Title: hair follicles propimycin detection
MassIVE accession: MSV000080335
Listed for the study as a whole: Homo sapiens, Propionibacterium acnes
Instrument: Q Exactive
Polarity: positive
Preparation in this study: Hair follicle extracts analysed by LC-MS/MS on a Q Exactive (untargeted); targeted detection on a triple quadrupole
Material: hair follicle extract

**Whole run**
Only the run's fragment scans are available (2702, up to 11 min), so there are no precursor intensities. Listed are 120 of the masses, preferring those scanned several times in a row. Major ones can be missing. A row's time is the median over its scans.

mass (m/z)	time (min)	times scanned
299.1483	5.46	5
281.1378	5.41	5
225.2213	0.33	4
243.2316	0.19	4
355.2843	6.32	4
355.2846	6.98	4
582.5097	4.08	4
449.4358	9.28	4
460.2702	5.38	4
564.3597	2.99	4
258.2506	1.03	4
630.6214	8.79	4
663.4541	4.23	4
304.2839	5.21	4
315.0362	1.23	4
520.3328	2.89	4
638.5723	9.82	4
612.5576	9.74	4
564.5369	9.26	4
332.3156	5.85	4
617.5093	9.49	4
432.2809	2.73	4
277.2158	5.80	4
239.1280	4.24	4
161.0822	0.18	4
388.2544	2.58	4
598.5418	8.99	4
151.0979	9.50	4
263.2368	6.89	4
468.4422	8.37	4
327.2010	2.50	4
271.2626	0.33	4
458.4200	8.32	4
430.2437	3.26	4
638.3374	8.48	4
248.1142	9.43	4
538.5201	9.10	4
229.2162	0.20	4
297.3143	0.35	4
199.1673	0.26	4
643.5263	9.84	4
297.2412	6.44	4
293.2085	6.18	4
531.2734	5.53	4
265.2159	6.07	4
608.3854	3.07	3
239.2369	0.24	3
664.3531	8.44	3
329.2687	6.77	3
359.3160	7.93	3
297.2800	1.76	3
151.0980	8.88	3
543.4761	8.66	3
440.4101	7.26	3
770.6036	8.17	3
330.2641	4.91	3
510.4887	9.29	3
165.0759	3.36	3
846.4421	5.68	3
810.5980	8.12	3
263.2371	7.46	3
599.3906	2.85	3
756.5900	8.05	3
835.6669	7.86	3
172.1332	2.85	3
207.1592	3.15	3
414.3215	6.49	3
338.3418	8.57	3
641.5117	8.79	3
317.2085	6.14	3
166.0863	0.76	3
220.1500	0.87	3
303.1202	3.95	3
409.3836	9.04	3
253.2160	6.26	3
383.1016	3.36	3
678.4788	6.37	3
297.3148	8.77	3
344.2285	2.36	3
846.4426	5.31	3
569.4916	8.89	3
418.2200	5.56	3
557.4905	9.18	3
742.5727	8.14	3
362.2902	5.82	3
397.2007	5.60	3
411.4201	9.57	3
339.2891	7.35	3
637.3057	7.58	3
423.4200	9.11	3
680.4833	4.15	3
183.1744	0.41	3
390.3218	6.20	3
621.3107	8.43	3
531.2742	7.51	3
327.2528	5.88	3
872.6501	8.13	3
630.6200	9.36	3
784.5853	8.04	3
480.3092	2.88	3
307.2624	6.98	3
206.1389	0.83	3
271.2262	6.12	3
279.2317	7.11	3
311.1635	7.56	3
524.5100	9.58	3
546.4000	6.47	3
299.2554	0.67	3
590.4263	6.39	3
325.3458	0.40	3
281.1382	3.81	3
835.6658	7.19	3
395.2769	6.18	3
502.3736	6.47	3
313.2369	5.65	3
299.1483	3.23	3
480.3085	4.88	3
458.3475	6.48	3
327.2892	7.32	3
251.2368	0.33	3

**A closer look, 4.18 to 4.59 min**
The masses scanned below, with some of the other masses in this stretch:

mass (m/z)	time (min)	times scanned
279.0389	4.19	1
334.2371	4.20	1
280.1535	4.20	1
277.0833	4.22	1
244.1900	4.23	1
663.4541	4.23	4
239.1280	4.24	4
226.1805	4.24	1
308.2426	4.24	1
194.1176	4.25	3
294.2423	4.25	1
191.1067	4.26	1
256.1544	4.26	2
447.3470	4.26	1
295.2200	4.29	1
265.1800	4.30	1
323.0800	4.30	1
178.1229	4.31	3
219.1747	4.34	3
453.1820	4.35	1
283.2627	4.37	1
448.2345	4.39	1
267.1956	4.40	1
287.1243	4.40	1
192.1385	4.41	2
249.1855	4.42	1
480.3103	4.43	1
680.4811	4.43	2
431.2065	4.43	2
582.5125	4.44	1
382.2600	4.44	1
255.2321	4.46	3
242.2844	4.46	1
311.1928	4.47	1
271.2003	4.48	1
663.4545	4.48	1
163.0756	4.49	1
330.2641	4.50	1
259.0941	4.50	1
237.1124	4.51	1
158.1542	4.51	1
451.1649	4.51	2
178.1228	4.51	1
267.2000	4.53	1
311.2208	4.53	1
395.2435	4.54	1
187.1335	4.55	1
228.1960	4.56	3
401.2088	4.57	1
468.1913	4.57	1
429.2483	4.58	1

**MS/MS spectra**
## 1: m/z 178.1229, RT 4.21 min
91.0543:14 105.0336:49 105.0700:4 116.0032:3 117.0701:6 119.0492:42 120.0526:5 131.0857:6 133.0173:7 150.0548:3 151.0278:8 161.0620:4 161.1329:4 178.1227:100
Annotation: The ion is C11H16NO+.
Peak formulas, by exact mass: 91.0543 C7H7+ (loss of C4H9NO); 105.0336 C7H5O+ (loss of C4H11N); 105.0700 C8H9+ (loss of C3H7NO); 117.0701 C9H9+ (loss of C2H7NO); 119.0492 C8H7O+ (loss of C3H9N); 131.0857 C10H11+ (loss of CH5NO); 178.1227 C11H16NO+ precursor

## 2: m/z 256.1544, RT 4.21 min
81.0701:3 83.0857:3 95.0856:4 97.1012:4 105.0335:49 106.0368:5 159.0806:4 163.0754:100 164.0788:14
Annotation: Likely formula C13H18O4 ([M+NH4]+, ion C13H22NO4+). Class: Benzene and substituted derivatives.
Ranked candidates for C13H18O4 [M+NH4]+: 1-(1-hydroxypropan-2-yloxy)propan-2-yl benzoate, CC(CO)OCC(C)OC(=O)c1ccccc1 0.13; 1-(2-hydroxypropoxy)propan-2-yl benzoate, CC(O)COCC(C)OC(=O)c1ccccc1 0.10; 2-(2-hydroxypropoxy)propyl benzoate, CC(O)COC(C)COC(=O)c1ccccc1 0.08; 2-(1-hydroxypropan-2-yloxy)propyl benzoate, CC(CO)OC(C)COC(=O)c1ccccc1 0.05; none of these 0.64
Peak formulas, by exact mass: 95.0856 C7H11+; 105.0335 C7H5O+; 159.0806 C11H11O+; 163.0754 C10H11O2+

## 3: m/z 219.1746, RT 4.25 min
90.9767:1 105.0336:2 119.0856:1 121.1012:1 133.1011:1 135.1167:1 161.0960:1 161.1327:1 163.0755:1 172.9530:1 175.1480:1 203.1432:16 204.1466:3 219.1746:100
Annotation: Likely formula C15H22O ([M+H]+, ion C15H23O+).
Ranked candidates for C15H22O [M+H]+: 3,5-Di-tert-butylbenzaldehyde, CC(C)(C)c1cc(C=O)cc(C(C)(C)C)c1 0.19; none of these 0.81
Peak formulas, by exact mass: 105.0336 C7H5O+; 119.0856 C9H11+; 133.1011 C10H13+ (loss of C5H10O); 161.0960 C11H13O+ (loss of C4H10); 161.1327 C12H17+ (loss of C3H6O); 175.1480 C13H19+ (loss of C2H4O); 203.1432 C14H19O+ (loss of CH4); 219.1746 C15H23O+ precursor

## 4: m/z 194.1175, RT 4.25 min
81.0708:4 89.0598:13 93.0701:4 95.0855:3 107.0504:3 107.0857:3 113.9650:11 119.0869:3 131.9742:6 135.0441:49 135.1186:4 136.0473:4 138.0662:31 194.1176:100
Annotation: The ion is C11H16NO2+.
Peak formulas, by exact mass: 81.0708 C6H9+; 93.0701 C7H9+; 95.0855 C7H11+ (loss of C4H5NO2); 107.0857 C8H11+ (loss of C3H5NO2); 135.0441 C8H7O2+ (loss of C3H9N); 194.1176 C11H16NO2+ precursor

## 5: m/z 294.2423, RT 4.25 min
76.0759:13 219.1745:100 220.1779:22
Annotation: Likely formula C18H31NO2 ([M+H]+, ion C18H32NO2+). Class: Benzene and substituted derivatives.
Ranked candidates for C18H31NO2 [M+H]+: 2,6-ditert-butyl-4-[(3-hydroxypropylamino)methyl]phenol, CC(C)(C)c1cc(CNCCCO)cc(C(C)(C)C)c1O 0.48; CN(CCO)Cc1cc(C(C)(C)C)c(O)c(C(C)(C)C)c1 0.10; CC(CO)NCc1cc(C(C)(C)C)c(O)c(C(C)(C)C)c1 0.04; 2,6-ditert-butyl-4-[(2-hydroxypropylamino)methyl]phenol, CC(O)CNCc1cc(C(C)(C)C)c(O)c(C(C)(C)C)c1 0.03; none of these 0.35
Peak formulas, by exact mass: 76.0759 C3H10NO+; 219.1745 C15H23O+ (loss of C3H9NO)

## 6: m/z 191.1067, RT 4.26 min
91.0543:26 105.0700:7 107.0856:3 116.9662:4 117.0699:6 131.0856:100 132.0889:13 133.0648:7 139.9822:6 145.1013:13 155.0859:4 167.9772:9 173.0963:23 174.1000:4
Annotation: The ion is C12H15O2+.
Peak formulas, by exact mass: 91.0543 C7H7+; 105.0700 C8H9+ (loss of C4H6O2); 117.0699 C9H9+ (loss of C3H6O2); 131.0856 C10H11+ (loss of C2H4O2); 133.0648 C9H9O+ (loss of C3H6O); 145.1013 C11H13+ (loss of CH2O2); 155.0859 C12H11+ (loss of 2 H2O); 173.0963 C12H13O+ (loss of H2O)

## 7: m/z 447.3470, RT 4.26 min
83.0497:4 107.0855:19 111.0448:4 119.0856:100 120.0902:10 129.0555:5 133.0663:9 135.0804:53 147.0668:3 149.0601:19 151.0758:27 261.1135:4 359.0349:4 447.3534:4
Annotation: Ion formula probably C28H47O4+.
Peak formulas, by exact mass: 83.0497 C5H7O+; 107.0855 C8H11+; 111.0448 C6H7O2+; 119.0856 C9H11+; 129.0555 C6H9O3+; 135.0804 C9H11O+; 149.0601 C9H9O2+; 151.0758 C9H11O2+

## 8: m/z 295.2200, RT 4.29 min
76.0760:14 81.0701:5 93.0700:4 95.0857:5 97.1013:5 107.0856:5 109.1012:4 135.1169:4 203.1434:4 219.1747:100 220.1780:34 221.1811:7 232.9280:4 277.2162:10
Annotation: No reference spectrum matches. Formula: undetermined. Low-mass fragments fit 95.0857 C7H11+, 81.0701 C6H9+, 76.0760 C3H10NO+.

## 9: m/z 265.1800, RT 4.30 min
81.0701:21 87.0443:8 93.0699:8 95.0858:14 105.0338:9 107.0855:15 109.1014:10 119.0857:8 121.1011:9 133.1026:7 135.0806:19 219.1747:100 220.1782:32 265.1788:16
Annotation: The ion is C16H25O3+.
Peak formulas, by exact mass: 81.0701 C6H9+; 87.0443 C4H7O2+; 93.0699 C7H9+; 95.0858 C7H11+; 105.0338 C7H5O+; 107.0855 C8H11+; 109.1014 C8H13+; 119.0857 C9H11+; 135.0806 C9H11O+; 219.1747 C15H23O+ (loss of CH2O2); 265.1788 C16H25O3+ precursor

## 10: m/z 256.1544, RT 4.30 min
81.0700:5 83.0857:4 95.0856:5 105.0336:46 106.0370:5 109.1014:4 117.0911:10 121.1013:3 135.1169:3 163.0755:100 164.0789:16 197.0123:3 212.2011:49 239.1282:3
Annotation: Likely formula C13H18O4 ([M+NH4]+, ion C13H22NO4+). Class: Benzene and substituted derivatives.
Peak formulas, by exact mass: 81.0700 C6H9+; 83.0857 C6H11+; 95.0856 C7H11+; 105.0336 C7H5O+; 117.0911 C6H13O2+; 163.0755 C10H11O2+

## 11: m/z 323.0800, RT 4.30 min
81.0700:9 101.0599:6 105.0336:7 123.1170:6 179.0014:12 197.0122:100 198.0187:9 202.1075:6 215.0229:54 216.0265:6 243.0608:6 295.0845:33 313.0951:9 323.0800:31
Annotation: Likely metal adduct ion.

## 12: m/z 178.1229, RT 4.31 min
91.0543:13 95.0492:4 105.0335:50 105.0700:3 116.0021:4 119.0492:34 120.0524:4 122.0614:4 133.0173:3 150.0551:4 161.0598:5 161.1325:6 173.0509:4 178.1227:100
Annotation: The ion is C11H16NO+.
Peak formulas, by exact mass: 91.0543 C7H7+ (loss of C4H9NO); 95.0492 C6H7O+ (loss of C5H9N); 105.0335 C7H5O+ (loss of C4H11N); 105.0700 C8H9+ (loss of C3H7NO); 119.0492 C8H7O+ (loss of C3H9N); 178.1227 C11H16NO+ precursor

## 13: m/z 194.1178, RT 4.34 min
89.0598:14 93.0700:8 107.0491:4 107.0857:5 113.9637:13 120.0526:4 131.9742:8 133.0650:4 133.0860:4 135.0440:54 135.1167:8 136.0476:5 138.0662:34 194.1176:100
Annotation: The ion is C11H16NO2+.
Peak formulas, by exact mass: 93.0700 C7H9+; 107.0491 C7H7O+ (loss of C4H9NO); 107.0857 C8H11+ (loss of C3H5NO2); 133.0650 C9H9O+ (loss of C2H7NO); 135.0440 C8H7O2+ (loss of C3H9N); 194.1176 C11H16NO2+ precursor

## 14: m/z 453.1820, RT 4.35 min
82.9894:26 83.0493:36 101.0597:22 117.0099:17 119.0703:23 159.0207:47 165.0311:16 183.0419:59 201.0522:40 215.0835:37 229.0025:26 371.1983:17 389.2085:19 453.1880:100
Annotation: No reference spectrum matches. Formula: undetermined. Low-mass fragments fit 119.0703 C5H11O3+, 83.0493 C5H7O+.

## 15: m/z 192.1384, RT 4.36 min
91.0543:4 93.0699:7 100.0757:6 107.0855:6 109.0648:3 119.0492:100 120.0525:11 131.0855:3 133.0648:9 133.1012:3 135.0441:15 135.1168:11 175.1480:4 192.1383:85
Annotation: The ion is C12H18NO+.
Peak formulas, by exact mass: 93.0699 C7H9+ (loss of C5H9NO); 100.0757 C5H10NO+ (loss of C7H8); 107.0855 C8H11+ (loss of C4H7NO); 119.0492 C8H7O+ (loss of C4H11N); 133.0648 C9H9O+ (loss of C3H9N); 192.1383 C12H18NO+ precursor

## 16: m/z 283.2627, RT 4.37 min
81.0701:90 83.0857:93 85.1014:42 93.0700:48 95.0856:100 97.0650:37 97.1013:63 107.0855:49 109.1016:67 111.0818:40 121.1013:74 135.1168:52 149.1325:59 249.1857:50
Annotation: The ion is C18H35O2+.
Peak formulas, by exact mass: 81.0701 C6H9+; 83.0857 C6H11+; 85.1014 C6H13+; 93.0700 C7H9+; 95.0856 C7H11+; 97.0650 C6H9O+; 97.1013 C7H13+; 107.0855 C8H11+; 109.1016 C8H13+

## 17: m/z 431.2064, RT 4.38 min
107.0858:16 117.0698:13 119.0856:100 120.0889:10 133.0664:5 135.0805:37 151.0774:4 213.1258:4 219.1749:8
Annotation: Ion formula probably C24H31O7+.
Peak formulas, by exact mass: 107.0858 C8H11+; 117.0698 C9H9+; 119.0856 C9H11+; 135.0805 C9H11O+; 219.1749 C15H23O+

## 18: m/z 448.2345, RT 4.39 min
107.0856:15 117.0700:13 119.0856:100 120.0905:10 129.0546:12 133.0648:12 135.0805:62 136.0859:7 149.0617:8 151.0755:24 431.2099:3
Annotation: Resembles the [M+NH4]+ spectrum of Eplerenone (COC(=O)C1C=C2CC(=O)CCC2(C)C23OC2CC2(C)C(CCC24CCC(=O)O4)C13, m/z 432.2381); the precursor differs by +O. That gives C24H30O7 ([M+NH4]+). The formula is firmer than the structure.
Peak formulas, by exact mass: 107.0856 C8H11+; 119.0856 C9H11+; 129.0546 C6H9O3+; 133.0648 C9H9O+; 135.0805 C9H11O+; 151.0755 C9H11O2+

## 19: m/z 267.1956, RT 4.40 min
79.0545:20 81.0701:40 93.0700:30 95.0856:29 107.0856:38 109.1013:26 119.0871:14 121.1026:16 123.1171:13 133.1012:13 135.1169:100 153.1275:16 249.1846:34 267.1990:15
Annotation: The ion is C16H27O3+.
Peak formulas, by exact mass: 79.0545 C6H7+; 81.0701 C6H9+; 93.0700 C7H9+; 95.0856 C7H11+; 107.0856 C8H11+; 109.1013 C8H13+; 133.1012 C10H13+; 153.1275 C10H17O+; 249.1846 C16H25O2+ (loss of H2O)

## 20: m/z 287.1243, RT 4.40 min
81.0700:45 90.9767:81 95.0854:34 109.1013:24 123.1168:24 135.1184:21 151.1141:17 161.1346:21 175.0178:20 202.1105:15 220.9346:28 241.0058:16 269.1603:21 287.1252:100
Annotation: Ion formula probably C15H20NaO4+. The call may need more than this one scan. Much of the strong signal is not assigned to this ion.

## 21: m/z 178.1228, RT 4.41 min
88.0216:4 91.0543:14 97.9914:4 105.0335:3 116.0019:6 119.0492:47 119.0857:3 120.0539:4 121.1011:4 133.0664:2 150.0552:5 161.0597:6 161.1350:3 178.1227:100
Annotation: The ion is C11H16NO+.
Peak formulas, by exact mass: 91.0543 C7H7+ (loss of C4H9NO); 105.0335 C7H5O+ (loss of C4H11N); 119.0492 C8H7O+ (loss of C3H9N); 119.0857 C9H11+ (loss of C2H5NO); 178.1227 C11H16NO+ precursor

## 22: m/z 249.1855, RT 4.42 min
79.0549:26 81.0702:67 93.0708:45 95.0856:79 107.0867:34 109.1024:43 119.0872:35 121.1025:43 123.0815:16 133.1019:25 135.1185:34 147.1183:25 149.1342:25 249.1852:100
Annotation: Ion formula probably C16H25O2+. Another ion of the same compound would help confirm this.

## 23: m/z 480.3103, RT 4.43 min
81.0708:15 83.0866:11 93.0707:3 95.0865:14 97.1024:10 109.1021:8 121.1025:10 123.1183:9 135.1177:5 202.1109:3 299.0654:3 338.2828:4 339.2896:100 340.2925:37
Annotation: Lipid: LPE 18:1 (C23H46NO7P, [M+H]+). The chain is known only by its carbons and double bonds.
Peak formulas, by exact mass: 81.0708 C6H9+; 95.0865 C7H11+; 109.1021 C8H13+; 339.2896 C21H39O3+

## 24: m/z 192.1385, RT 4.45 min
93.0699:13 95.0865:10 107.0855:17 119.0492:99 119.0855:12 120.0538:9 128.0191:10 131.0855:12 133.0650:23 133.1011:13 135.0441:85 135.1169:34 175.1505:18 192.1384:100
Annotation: The ion is C12H18NO+.
Peak formulas, by exact mass: 93.0699 C7H9+ (loss of C5H9NO); 95.0865 C7H11+ (loss of C5H7NO); 107.0855 C8H11+ (loss of C4H7NO); 119.0492 C8H7O+ (loss of C4H11N); 119.0855 C9H11+ (loss of C3H7NO); 131.0855 C10H11+ (loss of C2H7NO); 133.0650 C9H9O+ (loss of C3H9N); 133.1011 C10H13+ (loss of C2H5NO); 192.1384 C12H18NO+ precursor

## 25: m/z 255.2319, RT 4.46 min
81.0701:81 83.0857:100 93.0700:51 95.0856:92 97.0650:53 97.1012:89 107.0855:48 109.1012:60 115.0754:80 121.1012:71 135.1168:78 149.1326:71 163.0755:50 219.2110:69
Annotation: The ion is C16H31O2+. Class: Fatty Acyls.
Peak formulas, by exact mass: 81.0701 C6H9+; 83.0857 C6H11+; 93.0700 C7H9+; 95.0856 C7H11+; 97.0650 C6H9O+; 97.1012 C7H13+; 107.0855 C8H11+; 109.1012 C8H13+; 115.0754 C6H11O2+; 219.2110 C16H27+ (loss of 2 H2O)

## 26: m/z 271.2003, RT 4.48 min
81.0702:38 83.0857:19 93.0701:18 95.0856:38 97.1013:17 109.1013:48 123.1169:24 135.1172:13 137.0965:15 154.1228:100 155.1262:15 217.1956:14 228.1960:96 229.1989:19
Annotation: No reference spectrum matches. Candidate ion formulas, none certain: C14H27N2O3+ 0.13. Low-mass fragments fit 154.1228 C9H16NO+, 137.0965 C9H13O+, 109.1013 C8H13+, 97.1013 C7H13+, 95.0856 C7H11+, 93.0701 C7H9+, 83.0857 C6H11+, 81.0702 C6H9+.

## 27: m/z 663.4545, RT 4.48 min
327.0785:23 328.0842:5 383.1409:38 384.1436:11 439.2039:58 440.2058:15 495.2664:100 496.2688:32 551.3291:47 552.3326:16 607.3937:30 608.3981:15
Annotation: Tris(2,4-di-tert-butylphenyl)phosphate, C42H63O4P, [M+H]+, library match (level 2). SMILES CC(C)(C)c1ccc(OP(=O)(Oc2ccc(C(C)(C)C)cc2C(C)(C)C)Oc2ccc(C(C)(C)C)cc2C(C)(C)C)c(C(C)(C)C)c1.
Peak formulas, by exact mass: 327.0785 C18H16O4P+; 383.1409 C22H24O4P+; 439.2039 C26H32O4P+; 495.2664 C30H40O4P+; 551.3291 C34H48O4P+; 607.3937 C38H56O4P+ (loss of C4H8); 608.3981 C38H57O4P+•

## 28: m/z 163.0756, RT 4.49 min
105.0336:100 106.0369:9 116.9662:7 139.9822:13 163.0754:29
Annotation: The ion is C10H11O2+.
Ranked candidates for C10H10O2 [M+H]+: Allyl benzoate, C=CCOC(=O)c1ccccc1 0.30; Benzoylacetone, CC(=O)CC(=O)c1ccccc1 0.17; none of these 0.53
Peak formulas, by exact mass: 105.0336 C7H5O+ (loss of C3H6O); 163.0754 C10H11O2+ precursor

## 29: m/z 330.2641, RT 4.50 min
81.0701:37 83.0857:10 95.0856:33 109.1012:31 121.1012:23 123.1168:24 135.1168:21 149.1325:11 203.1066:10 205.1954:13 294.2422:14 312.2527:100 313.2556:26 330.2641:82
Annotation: The ion is C18H36NO4+.
Peak formulas, by exact mass: 81.0701 C6H9+; 83.0857 C6H11+; 95.0856 C7H11+; 109.1012 C8H13+; 205.1954 C15H25+; 294.2422 C18H32NO2+ (loss of 2 H2O); 312.2527 C18H34NO3+ (loss of H2O); 330.2641 C18H36NO4+ precursor

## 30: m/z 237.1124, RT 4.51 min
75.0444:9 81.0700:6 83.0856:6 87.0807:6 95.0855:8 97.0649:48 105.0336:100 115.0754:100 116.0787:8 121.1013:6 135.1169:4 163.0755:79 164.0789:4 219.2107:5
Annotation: Likely formula C13H16O4 ([M+H]+, ion C13H17O4+). Class: Benzene and substituted derivatives.
Peak formulas, by exact mass: 75.0444 C3H7O2+; 81.0700 C6H9+; 83.0856 C6H11+; 87.0807 C5H11O+; 95.0855 C7H11+; 97.0649 C6H9O+; 105.0336 C7H5O+; 115.0754 C6H11O2+; 163.0755 C10H11O2+ (loss of C3H6O2)

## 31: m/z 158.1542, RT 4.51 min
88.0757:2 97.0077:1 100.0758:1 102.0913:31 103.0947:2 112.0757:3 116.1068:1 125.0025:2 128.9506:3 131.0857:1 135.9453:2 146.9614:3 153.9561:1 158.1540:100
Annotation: Likely formula C9H19NO ([M+H]+, ion C9H20NO+).
Peak formulas, by exact mass: 88.0757 C4H10NO+ (loss of C5H10); 102.0913 C5H12NO+ (loss of C4H8); 158.1540 C9H20NO+ precursor

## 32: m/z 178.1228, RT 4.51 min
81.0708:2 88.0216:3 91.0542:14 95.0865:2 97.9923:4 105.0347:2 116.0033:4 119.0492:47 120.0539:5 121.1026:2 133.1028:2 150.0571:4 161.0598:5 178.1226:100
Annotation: The ion is C11H16NO+.
Peak formulas, by exact mass: 81.0708 C6H9+ (loss of C5H7NO); 91.0542 C7H7+ (loss of C4H9NO); 95.0865 C7H11+ (loss of C4H5NO); 119.0492 C8H7O+ (loss of C3H9N); 178.1226 C11H16NO+ precursor

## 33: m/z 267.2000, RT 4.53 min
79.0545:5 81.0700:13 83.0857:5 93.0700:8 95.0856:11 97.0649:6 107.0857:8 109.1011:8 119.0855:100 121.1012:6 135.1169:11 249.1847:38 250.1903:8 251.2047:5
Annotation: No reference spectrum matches. Formula: undetermined.

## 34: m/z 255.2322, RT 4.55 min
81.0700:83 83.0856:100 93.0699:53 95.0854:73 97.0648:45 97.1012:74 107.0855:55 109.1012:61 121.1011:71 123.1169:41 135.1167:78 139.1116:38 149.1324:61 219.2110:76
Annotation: The ion is C16H31O2+. Class: Fatty Acyls.
Peak formulas, by exact mass: 81.0700 C6H9+; 83.0856 C6H11+; 93.0699 C7H9+; 95.0854 C7H11+; 97.0648 C6H9O+; 97.1012 C7H13+; 107.0855 C8H11+; 109.1012 C8H13+; 139.1116 C9H15O+; 219.2110 C16H27+ (loss of 2 H2O)

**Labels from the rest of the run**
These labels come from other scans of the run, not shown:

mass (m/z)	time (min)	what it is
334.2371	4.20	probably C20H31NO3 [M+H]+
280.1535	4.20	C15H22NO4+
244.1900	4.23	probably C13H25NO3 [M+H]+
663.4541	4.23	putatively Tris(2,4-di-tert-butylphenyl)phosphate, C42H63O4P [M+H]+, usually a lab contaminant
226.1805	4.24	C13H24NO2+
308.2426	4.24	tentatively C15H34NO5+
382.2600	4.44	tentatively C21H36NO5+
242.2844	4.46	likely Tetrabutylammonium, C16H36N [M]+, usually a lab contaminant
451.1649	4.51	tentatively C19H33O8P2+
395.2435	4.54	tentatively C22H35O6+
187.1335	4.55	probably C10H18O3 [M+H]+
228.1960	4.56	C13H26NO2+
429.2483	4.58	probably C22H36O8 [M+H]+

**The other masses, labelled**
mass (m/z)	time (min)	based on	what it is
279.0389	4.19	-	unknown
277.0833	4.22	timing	probably [M+K]+ of the molecule that gives 256.1544 (C13H18O4)
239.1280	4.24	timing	probably [M+H]+ of the molecule that gives 256.1544 (C13H18O4)
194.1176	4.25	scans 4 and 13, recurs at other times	C11H16NO2+ (perhaps background, or a peak's tail)
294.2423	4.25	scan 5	probably C18H31NO2 [M+H]+
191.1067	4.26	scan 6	C12H15O2+
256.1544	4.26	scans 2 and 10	probably C13H18O4 [M+NH4]+
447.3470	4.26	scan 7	tentatively C28H47O4+
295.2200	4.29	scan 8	unknown
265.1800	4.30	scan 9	C16H25O3+
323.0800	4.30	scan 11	probably a metal adduct ion
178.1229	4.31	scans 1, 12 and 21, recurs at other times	C11H16NO+ (perhaps background, or a peak's tail)
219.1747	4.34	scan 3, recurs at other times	probably C15H22O [M+H]+ (perhaps background, or a peak's tail)
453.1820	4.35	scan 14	unknown
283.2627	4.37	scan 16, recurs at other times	C18H35O2+ (perhaps background, or a peak's tail)
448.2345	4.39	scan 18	probably C24H30O7 [M+NH4]+
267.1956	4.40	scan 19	C16H27O3+
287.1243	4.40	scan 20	tentatively C15H20NaO4+ (the spectrum may be mixed)
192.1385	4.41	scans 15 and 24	C12H18NO+
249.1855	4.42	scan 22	tentatively C16H25O2+
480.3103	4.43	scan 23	LPE 18:1, C23H46NO7P [M+H]+
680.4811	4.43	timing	probably [M+NH4]+ of the molecule that gives 663.4545 (putatively Tris(2,4-di-tert-butylphenyl)phosphate), usually a lab contaminant
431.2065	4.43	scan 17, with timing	probably [M+H]+ of the molecule that gives 448.2345 (C24H30O7)
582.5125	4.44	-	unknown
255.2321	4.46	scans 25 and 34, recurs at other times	C16H31O2+ (perhaps background, or a peak's tail)
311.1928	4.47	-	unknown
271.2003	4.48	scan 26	unknown
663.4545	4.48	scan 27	putatively Tris(2,4-di-tert-butylphenyl)phosphate, C42H63O4P [M+H]+, usually a lab contaminant
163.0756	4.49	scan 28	C10H11O2+
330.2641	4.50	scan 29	C18H36NO4+
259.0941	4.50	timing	probably [M+Na]+ of the molecule that gives 237.1124 (C13H16O4)
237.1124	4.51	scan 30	probably C13H16O4 [M+H]+
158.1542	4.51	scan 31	probably C9H19NO [M+H]+
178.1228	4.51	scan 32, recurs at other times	C11H16NO+ (perhaps background, or a peak's tail)
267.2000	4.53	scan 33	unknown
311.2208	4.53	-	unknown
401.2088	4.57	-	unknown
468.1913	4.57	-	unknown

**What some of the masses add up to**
- At 4.26 min, 3 masses probably come from one molecule, C13H18O4: 256.1544 [M+NH4]+, 239.1280 [M+H]+ and 277.0833 [M+K]+.
- At 4.39 min, 2 masses probably come from one molecule, C24H30O7: 448.2345 [M+NH4]+ and 431.2065 [M+H]+.
- At 4.48 min, 2 masses probably come from one molecule, putatively Tris(2,4-di-tert-butylphenyl)phosphate (C42H63O4P), usually a lab contaminant: 663.4545 [M+H]+ and 680.4811 [M+NH4]+.
- At 4.51 min, 2 masses probably come from one molecule, C13H16O4: 237.1124 [M+H]+ and 259.0941 [M+Na]+.